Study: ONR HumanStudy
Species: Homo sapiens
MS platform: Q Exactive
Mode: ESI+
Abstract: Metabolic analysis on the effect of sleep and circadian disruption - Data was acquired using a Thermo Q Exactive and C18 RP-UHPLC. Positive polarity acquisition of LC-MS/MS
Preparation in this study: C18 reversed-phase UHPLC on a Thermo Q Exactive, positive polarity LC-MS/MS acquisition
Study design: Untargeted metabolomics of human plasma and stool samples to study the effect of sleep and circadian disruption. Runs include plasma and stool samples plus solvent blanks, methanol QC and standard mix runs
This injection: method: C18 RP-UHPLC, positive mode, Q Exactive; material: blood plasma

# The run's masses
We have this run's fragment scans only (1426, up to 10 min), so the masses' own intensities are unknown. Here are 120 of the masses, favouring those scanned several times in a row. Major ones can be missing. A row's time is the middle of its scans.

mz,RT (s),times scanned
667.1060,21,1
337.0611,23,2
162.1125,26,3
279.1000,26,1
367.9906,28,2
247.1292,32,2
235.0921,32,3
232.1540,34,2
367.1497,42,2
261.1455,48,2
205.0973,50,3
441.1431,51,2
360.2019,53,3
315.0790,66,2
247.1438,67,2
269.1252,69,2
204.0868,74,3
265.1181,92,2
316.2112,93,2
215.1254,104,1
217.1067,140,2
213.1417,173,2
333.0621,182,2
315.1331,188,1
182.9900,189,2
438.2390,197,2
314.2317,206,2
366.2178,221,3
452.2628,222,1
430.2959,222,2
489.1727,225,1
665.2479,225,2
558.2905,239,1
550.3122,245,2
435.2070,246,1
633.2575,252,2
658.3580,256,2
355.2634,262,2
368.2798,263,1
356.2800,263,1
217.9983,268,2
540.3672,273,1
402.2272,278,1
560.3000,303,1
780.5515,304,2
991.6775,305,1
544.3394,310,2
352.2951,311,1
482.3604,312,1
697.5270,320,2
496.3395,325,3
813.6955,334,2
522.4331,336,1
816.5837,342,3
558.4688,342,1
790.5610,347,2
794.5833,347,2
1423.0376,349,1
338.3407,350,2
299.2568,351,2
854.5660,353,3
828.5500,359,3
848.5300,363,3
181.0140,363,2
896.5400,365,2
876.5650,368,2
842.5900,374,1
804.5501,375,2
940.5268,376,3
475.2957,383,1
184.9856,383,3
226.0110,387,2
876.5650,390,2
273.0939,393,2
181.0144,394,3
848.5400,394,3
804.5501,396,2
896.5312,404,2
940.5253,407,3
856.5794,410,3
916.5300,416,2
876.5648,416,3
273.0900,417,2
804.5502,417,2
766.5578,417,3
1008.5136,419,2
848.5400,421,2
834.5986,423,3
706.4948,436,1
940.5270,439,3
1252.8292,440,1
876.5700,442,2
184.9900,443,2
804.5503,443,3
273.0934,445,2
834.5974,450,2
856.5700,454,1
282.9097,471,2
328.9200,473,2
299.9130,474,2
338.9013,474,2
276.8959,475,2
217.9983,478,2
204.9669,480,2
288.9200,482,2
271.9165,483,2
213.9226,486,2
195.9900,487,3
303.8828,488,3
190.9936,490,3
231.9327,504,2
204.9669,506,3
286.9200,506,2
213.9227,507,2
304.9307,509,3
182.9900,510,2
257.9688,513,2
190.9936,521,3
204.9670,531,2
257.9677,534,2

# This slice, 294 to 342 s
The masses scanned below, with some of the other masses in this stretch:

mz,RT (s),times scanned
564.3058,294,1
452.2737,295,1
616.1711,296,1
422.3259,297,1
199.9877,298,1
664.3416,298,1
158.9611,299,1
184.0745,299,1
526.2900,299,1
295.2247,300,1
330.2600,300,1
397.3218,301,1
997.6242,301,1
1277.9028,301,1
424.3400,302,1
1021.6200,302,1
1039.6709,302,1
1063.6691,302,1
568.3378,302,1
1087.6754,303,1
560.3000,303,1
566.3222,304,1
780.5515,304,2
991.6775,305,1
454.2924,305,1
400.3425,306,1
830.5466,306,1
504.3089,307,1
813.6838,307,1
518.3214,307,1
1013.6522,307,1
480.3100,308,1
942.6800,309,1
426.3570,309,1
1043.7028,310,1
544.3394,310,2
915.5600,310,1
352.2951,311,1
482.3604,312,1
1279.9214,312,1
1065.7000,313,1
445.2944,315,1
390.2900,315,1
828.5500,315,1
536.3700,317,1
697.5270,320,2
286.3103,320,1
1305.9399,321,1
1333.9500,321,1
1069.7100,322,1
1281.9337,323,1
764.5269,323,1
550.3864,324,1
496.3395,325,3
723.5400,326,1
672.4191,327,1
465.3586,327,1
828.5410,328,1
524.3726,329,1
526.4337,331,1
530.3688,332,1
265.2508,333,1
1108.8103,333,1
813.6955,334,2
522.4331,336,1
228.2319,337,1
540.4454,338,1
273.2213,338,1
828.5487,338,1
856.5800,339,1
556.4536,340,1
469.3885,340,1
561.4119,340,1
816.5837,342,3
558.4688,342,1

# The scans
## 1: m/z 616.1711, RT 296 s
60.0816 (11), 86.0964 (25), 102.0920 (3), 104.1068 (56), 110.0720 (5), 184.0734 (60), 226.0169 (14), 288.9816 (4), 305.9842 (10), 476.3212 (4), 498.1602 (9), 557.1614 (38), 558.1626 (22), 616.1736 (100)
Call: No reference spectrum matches. Formula: undetermined. Low-mass fragments fit 104.1068 C5H14NO+, 86.0964 C5H12N+, 60.0816 C3H10N+. Commonly read as 104.1068 (choline), though other structures fit.

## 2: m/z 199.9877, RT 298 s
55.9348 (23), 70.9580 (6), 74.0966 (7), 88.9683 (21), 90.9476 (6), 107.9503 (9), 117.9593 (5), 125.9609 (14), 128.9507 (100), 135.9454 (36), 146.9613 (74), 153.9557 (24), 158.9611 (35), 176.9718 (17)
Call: Reads as inorganic or metal-containing ion.

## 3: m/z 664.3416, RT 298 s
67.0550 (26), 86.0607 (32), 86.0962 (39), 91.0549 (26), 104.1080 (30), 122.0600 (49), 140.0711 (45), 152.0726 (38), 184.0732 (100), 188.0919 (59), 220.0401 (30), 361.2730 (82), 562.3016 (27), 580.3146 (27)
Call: Tentative composition C31H55NO12P+. A better scan would help confirm this.
Annotated peaks:
67.0550 C5H7+
86.0607 C4H8NO+
86.0962 C5H12N+
91.0549 C7H7+
104.1080 C5H14NO+
122.0600 C7H8NO+
140.0711 C7H10NO2+
184.0732 C5H15NO4P+
188.0919 C8H14NO4+
361.2730 C23H37O3+

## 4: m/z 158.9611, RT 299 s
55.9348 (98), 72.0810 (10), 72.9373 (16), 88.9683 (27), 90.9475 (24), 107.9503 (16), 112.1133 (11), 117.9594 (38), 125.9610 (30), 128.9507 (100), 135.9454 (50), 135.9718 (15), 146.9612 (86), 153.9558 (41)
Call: Reads as inorganic or metal-containing ion.

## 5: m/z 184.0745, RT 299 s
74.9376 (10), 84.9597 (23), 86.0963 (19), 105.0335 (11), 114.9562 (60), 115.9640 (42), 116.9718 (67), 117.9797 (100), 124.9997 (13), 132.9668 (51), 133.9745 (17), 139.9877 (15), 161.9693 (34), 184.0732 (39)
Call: Composition C5H15NO4P+; not identified further. Much of the strong signal is not assigned to this ion.

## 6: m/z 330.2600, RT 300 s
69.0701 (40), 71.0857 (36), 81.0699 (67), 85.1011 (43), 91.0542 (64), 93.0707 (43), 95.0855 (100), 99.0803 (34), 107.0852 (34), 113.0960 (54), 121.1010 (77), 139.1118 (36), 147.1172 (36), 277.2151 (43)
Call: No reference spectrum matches. Formula: undetermined. Low-mass fragments fit 121.1010 C9H13+, 107.0852 C8H11+, 95.0855 C7H11+, 93.0707 C7H9+, 91.0542 C7H7+, 85.1011 C6H13+, 81.0699 C6H9+, 71.0857 C5H11+, 69.0701 C5H9+. Commonly read as 91.0542 (benzyl or tropylium), though other structures fit.

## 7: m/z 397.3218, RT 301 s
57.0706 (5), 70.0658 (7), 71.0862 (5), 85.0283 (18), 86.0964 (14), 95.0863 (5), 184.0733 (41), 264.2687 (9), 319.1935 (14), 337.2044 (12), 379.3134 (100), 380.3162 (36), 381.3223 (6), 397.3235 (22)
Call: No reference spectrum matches. Formula: undetermined. Low-mass fragments fit 95.0863 C7H11+, 86.0964 C5H12N+, 85.0283 C4H5O2+, 71.0862 C5H11+, 70.0658 C4H8N+, 57.0706 C4H9+.

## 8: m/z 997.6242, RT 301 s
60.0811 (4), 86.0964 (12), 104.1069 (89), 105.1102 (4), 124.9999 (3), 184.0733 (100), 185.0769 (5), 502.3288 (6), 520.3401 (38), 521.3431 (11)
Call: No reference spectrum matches. Formula: undetermined. Low-mass fragments fit 104.1069 C5H14NO+, 86.0964 C5H12N+. Commonly read as 104.1069 (choline), though other structures fit.

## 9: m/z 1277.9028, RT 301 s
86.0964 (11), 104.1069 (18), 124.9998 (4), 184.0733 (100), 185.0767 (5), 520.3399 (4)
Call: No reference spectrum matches. Formula: undetermined. Low-mass fragments fit 104.1069 C5H14NO+, 86.0964 C5H12N+. Commonly read as 104.1069 (choline), though other structures fit.

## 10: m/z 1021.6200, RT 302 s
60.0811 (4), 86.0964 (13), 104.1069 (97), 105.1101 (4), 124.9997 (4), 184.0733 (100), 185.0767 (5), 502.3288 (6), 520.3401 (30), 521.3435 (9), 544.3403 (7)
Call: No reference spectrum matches. Formula: undetermined. Low-mass fragments fit 104.1069 C5H14NO+, 86.0964 C5H12N+. Commonly read as 104.1069 (choline), though other structures fit.

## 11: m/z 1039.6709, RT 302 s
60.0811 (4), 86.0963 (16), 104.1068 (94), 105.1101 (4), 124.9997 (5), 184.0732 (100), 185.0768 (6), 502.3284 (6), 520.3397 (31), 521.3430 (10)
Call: Tentative composition C52H101N2O14P2+. Likely class: Glycerophospholipids.
Annotated peaks:
60.0811 C3H10N+
86.0963 C5H12N+
104.1068 C5H14NO+
124.9997 C2H6O4P+
184.0732 C5H15NO4P+

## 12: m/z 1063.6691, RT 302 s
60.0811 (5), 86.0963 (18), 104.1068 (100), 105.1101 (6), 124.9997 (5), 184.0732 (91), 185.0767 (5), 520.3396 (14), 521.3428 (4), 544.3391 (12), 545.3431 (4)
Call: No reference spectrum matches. Formula: undetermined. Low-mass fragments fit 104.1068 C5H14NO+, 86.0963 C5H12N+. Commonly read as 104.1068 (choline), though other structures fit.

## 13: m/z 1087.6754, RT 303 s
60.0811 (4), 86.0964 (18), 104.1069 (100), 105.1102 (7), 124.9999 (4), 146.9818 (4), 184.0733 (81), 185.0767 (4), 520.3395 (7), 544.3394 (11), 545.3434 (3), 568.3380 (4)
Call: Tentative composition C56H101N2O14P2+.
Annotated peaks:
86.0964 C5H12N+
104.1069 C5H14NO+
124.9999 C2H6O4P+
184.0733 C5H15NO4P+

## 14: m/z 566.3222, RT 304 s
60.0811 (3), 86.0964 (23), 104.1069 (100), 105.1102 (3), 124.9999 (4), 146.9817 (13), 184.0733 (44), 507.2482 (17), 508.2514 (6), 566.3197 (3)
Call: Ion C28H50NNaO7P+, likely [M+Na]+ of C28H50NO7P; structure open. Likely class: Glycerophospholipids.
Annotated peaks:
86.0964 C5H12N+
104.1069 C5H14NO+
146.9817 C2H5NaO4P+
507.2482 C25H41NaO7P+ (C3H9N lost)
566.3197 precursor

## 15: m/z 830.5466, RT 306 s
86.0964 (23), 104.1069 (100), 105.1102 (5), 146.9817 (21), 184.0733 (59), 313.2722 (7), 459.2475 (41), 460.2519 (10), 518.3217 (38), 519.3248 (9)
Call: [M+Na]+ of C42H82NO11P; a weak lead is CCCCCCCCCCCCCCCC(=O)OCC(COP(=O)([O-])OCC[N+](C)(C)C)OC(=O)CCCCCCCC1OOC(CCCCCCCC)O1 or something close to it.
Chance of each structure for C42H82NO11P [M+Na]+:
CCCCCCCCCCCCCCCC(=O)OCC(COP(=O)([O-])OCC[N+](C)(C)C)OC(=O)CCCCCCCC1OOC(CCCCCCCC)O1: 0.38
not listed: 0.62
Annotated peaks:
86.0964 C5H12N+
104.1069 C5H14NO+
146.9817 C2H5NaO4P+
313.2722 C19H37O3+

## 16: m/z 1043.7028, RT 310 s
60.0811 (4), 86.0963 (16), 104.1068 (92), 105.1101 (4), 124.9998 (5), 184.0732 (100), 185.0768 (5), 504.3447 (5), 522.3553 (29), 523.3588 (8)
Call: Composition C52H105N2O14P2+; not identified further. Likely class: Glycerophospholipids.
Annotated peaks:
60.0811 C3H10N+
86.0963 C5H12N+
104.1068 C5H14NO+
124.9998 C2H6O4P+
184.0732 C5H15NO4P+

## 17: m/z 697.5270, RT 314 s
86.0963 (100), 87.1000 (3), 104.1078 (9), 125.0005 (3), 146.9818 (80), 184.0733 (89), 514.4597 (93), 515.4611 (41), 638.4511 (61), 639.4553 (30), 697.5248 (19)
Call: [M+Na]+ of SM 32:1;O2, C37H75N2O6P.
Annotated peaks:
86.0963 C5H12N+
104.1078 C5H14NO+
146.9818 C2H5NaO4P+
638.4511 C34H66NNaO6P+ (C3H9N lost)
697.5248 precursor

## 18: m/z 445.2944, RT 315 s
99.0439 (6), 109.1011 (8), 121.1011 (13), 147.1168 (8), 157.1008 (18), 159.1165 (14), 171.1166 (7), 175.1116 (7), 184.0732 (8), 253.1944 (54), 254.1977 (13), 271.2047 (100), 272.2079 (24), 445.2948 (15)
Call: Ion C27H41O5+, likely [M+H]+ of C27H40O5; structure open. Likely class: Steroids and steroid derivatives.
Annotated peaks:
99.0439 C5H7O2+
109.1011 C8H13+
121.1011 C9H13+
147.1168 C11H15+
157.1008 C12H13+
159.1165 C12H15+
171.1166 C13H15+
175.1116 C12H15O+
253.1944 C19H25+ (C8H16O5 lost)
271.2047 C19H27O+ (C8H14O4 lost)
445.2948 precursor

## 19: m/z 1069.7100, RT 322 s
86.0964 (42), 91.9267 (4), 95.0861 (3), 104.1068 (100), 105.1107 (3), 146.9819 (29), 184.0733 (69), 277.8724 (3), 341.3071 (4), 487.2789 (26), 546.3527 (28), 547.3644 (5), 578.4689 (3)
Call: Composition C52H108N2NaO14P2+; not identified further. Likely class: Glycerophospholipids.
Annotated peaks:
86.0964 C5H12N+
104.1068 C5H14NO+
146.9819 C2H5NaO4P+

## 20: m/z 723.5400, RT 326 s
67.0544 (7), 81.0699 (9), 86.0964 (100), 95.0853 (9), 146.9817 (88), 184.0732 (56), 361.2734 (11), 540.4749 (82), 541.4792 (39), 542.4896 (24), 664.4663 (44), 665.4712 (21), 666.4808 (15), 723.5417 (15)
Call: Ion C39H77N2NaO6P+, likely [M+Na]+ of C39H77N2O6P; structure open. Likely class: Sphingolipids.
Annotated peaks:
67.0544 C5H7+
81.0699 C6H9+
86.0964 C5H12N+
95.0853 C7H11+
146.9817 C2H5NaO4P+
664.4663 C36H68NNaO6P+ (C3H9N lost)
666.4808 C36H70NNaO6P+ (C3H7N lost)
723.5417 precursor

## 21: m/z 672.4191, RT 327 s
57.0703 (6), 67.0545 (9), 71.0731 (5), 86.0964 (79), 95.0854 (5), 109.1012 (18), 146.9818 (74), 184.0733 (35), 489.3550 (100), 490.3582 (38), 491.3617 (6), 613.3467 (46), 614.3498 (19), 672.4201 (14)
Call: [M+Na]+ of PC 25:1;O, C33H64NO9P.
Annotated peaks:
57.0703 C4H9+
67.0545 C5H7+
86.0964 C5H12N+
95.0854 C7H11+
109.1012 C8H13+
146.9818 C2H5NaO4P+
613.3467 C30H55NaO9P+ (C3H9N lost)
672.4201 precursor

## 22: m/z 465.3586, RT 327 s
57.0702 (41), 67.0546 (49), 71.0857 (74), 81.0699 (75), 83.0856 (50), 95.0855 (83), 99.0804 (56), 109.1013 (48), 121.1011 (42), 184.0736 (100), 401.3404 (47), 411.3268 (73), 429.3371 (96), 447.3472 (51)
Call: Formula C28H48O5 ([M+H]+), rings plus double bonds: 5. No structure assigned.
Annotated peaks:
57.0702 C4H9+
67.0546 C5H7+
71.0857 C5H11+
81.0699 C6H9+
83.0856 C6H11+
95.0855 C7H11+
99.0804 C6H11O+
109.1013 C8H13+
121.1011 C9H13+
401.3404 C27H45O2+ (CH2O2 + H2O lost)
411.3268 C28H43O2+ (3 H2O lost)
429.3371 C28H45O3+ (2 H2O lost)
447.3472 C28H47O4+ (H2O lost)

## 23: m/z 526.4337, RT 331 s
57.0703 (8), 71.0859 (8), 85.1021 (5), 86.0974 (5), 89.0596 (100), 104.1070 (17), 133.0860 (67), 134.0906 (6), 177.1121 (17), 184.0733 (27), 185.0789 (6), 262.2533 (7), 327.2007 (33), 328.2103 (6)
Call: Ion C27H60NO8+, likely [M+NH4]+ of C27H56O8; structure open.
Chance of each structure for C27H56O8 [M+NH4]+:
CCCCCCCCCCCCCOCCOCCOCCOCCOCCOCCOCCO: 0.15
CCCCCCCCCCCC(C)OCCOCCOCCOCCOCCOCCOCCO (in silico): 0.07
not listed: 0.78
Annotated peaks:
57.0703 C4H9+
71.0859 C5H11+
85.1021 C6H13+
262.2533 C18H32N+
327.2007 C14H31O8+ (C13H29N lost)

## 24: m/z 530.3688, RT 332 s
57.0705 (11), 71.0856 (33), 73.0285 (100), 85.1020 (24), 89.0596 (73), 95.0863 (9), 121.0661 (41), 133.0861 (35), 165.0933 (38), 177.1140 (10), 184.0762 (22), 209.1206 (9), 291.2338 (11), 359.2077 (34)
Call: Composition C28H52NO8+; not identified further.
Annotated peaks:
57.0705 C4H9+
71.0856 C5H11+
73.0285 C3H5O2+
85.1020 C6H13+
95.0863 C7H11+
184.0762 C12H10NO+
291.2338 C19H31O2+
359.2077 C18H31O7+ (C10H21NO lost)

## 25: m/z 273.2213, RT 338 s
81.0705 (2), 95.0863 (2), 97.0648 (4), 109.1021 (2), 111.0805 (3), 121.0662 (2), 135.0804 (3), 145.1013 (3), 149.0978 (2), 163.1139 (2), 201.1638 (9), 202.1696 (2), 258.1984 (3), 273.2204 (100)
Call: Ion C19H29O+, likely [M+H]+ of C19H28O; structure open.
Annotated peaks:
81.0705 C6H9+ (C13H20O lost)
95.0863 C7H11+ (C12H18O lost)
97.0648 C6H9O+ (C13H20 lost)
109.1021 C8H13+ (C11H16O lost)
111.0805 C7H11O+ (C12H18 lost)
135.0804 C9H11O+ (C10H18 lost)
145.1013 C11H13+ (C8H16O lost)
201.1638 C15H21+ (C4H8O lost)
258.1984 C18H26O+•
273.2204 precursor

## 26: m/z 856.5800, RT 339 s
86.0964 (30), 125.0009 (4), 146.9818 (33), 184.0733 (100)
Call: [M+H]+ of PC 42:9, C50H82NO8P.
Annotated peaks:
86.0964 C5H12N+
184.0733 C5H15NO4P+

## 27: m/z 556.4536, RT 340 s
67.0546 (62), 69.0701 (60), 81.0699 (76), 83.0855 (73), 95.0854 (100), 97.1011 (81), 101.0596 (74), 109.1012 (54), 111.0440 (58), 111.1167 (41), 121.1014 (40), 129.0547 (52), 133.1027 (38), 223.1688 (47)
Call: Tentative composition C32H62NO6+. Another ion of the same compound would help confirm this.
Annotated peaks:
67.0546 C5H7+
69.0701 C5H9+
81.0699 C6H9+
83.0855 C6H11+
95.0854 C7H11+
97.1011 C7H13+
101.0596 C5H9O2+
109.1012 C8H13+
111.0440 C6H7O2+
111.1167 C8H15+
121.1014 C9H13+
129.0547 C6H9O3+
223.1688 C14H23O2+

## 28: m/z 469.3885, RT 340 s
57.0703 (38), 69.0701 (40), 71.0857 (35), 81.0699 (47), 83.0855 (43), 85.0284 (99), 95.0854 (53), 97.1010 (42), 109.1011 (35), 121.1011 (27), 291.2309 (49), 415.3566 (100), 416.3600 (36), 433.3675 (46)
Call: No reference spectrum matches. Tentative formulas, best first: C28H53O5+, score 0.57. Top candidate: [M+H]+ of C28H52O5. Under C28H53O5+: peaks explained: 433.3675 C28H49O3+, 415.3566 C28H47O2+, 121.1011 C9H13+, 109.1011 C8H13+, 97.1010 C7H13+, 95.0854 C7H11+, 85.0284 C4H5O2+, 83.0855 C6H11+, 81.0699 C6H9+, 71.0857 C5H11+, 69.0701 C5H9+, 57.0703 C4H9+. Mass differences fit 2 H2O to 433.3675, 3 H2O to 415.3566.

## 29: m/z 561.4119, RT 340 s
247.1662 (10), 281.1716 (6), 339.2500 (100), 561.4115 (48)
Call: Tentative composition C32H58NaO6+.
Annotated peaks:
247.1662 C14H24NaO2+
281.1716 C14H26NaO4+
339.2500 C18H36NaO4+
561.4115 precursor

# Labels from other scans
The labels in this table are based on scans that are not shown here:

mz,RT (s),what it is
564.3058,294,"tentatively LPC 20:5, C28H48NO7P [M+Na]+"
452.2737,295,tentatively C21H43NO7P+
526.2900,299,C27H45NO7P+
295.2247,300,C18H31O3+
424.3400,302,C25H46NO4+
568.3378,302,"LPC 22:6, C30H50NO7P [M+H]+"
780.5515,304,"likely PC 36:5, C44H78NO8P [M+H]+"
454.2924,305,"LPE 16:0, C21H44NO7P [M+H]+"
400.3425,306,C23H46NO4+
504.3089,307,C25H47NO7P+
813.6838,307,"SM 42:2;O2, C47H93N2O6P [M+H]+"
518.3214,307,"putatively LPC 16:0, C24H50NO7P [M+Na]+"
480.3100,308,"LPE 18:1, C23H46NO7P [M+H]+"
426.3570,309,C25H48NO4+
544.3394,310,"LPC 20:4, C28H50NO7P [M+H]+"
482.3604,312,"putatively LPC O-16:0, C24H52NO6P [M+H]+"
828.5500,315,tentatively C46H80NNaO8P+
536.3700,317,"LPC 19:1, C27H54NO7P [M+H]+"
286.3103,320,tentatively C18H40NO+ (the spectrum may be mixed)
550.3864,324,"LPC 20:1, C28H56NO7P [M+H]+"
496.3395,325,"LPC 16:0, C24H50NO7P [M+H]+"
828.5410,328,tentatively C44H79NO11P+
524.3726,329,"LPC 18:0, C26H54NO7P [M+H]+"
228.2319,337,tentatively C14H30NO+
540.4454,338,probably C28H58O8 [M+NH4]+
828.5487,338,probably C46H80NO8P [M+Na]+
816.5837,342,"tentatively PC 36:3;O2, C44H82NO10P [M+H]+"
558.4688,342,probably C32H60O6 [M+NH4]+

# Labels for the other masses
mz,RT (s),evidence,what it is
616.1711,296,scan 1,unassigned
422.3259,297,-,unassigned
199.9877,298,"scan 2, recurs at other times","probably an inorganic or metal-containing ion (perhaps background, or a peak's tail)"
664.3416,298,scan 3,tentatively C31H55NO12P+
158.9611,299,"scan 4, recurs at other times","probably an inorganic or metal-containing ion (perhaps background, or a peak's tail)"
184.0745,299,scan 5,probably C5H15NO4P+ (the spectrum may be mixed)
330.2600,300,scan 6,unassigned
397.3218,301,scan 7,unassigned
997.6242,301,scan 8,unassigned
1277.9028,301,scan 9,unassigned
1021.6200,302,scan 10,unassigned
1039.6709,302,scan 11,tentatively C52H101N2O14P2+
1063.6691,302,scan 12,unassigned
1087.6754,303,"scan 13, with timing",probably [2M+H]+ of the molecule that gives 566.3222 (C28H50NO7P)
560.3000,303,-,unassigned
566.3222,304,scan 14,probably C28H50NO7P [M+Na]+
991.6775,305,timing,probably [2M+H]+ of the molecule that gives 518.3214 (putatively LPC 16:0)
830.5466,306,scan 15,"tentatively CCCCCCCCCCCCCCCC(=O)OCC(COP(=O)([O-])OCC[N+](C)(C)C)OC(=O)CCCCCCCC1OOC(CCCCCCCC)O1 or an isomer, C42H82NO11P [M+Na]+"
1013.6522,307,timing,probably [2M+Na]+ of the molecule that gives 518.3214 (putatively LPC 16:0)
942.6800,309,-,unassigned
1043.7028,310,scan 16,C52H105N2O14P2+
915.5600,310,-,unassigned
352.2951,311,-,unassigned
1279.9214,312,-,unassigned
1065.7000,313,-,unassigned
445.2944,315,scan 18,probably C27H40O5 [M+H]+
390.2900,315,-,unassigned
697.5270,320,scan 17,"SM 32:1;O2, C37H75N2O6P [M+Na]+"
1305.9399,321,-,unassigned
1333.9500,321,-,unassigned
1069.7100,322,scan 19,C52H108N2NaO14P2+
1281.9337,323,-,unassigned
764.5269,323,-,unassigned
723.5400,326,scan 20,probably C39H77N2O6P [M+Na]+
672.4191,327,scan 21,"PC 25:1;O, C33H64NO9P [M+Na]+"
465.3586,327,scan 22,probably C28H48O5 [M+H]+
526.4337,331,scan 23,probably C27H56O8 [M+NH4]+
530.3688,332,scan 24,C28H52NO8+
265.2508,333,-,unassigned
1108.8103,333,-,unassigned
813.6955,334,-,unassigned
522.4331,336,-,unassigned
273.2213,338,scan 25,probably C19H28O [M+H]+
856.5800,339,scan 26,"PC 42:9, C50H82NO8P [M+H]+"
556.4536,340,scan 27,tentatively C32H62NO6+
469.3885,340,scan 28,unassigned
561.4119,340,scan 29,tentatively C32H58NaO6+

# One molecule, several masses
- At 304 s, 2 masses probably come from one molecule, C28H50NO7P: 566.3222 [M+Na]+ and 1087.6754 [2M+H]+.
- At 307 s, 3 masses probably come from one molecule, putatively LPC 16:0 (C24H50NO7P): 518.3214 [M+Na]+, 991.6775 [2M+H]+ and 1013.6522 [2M+Na]+.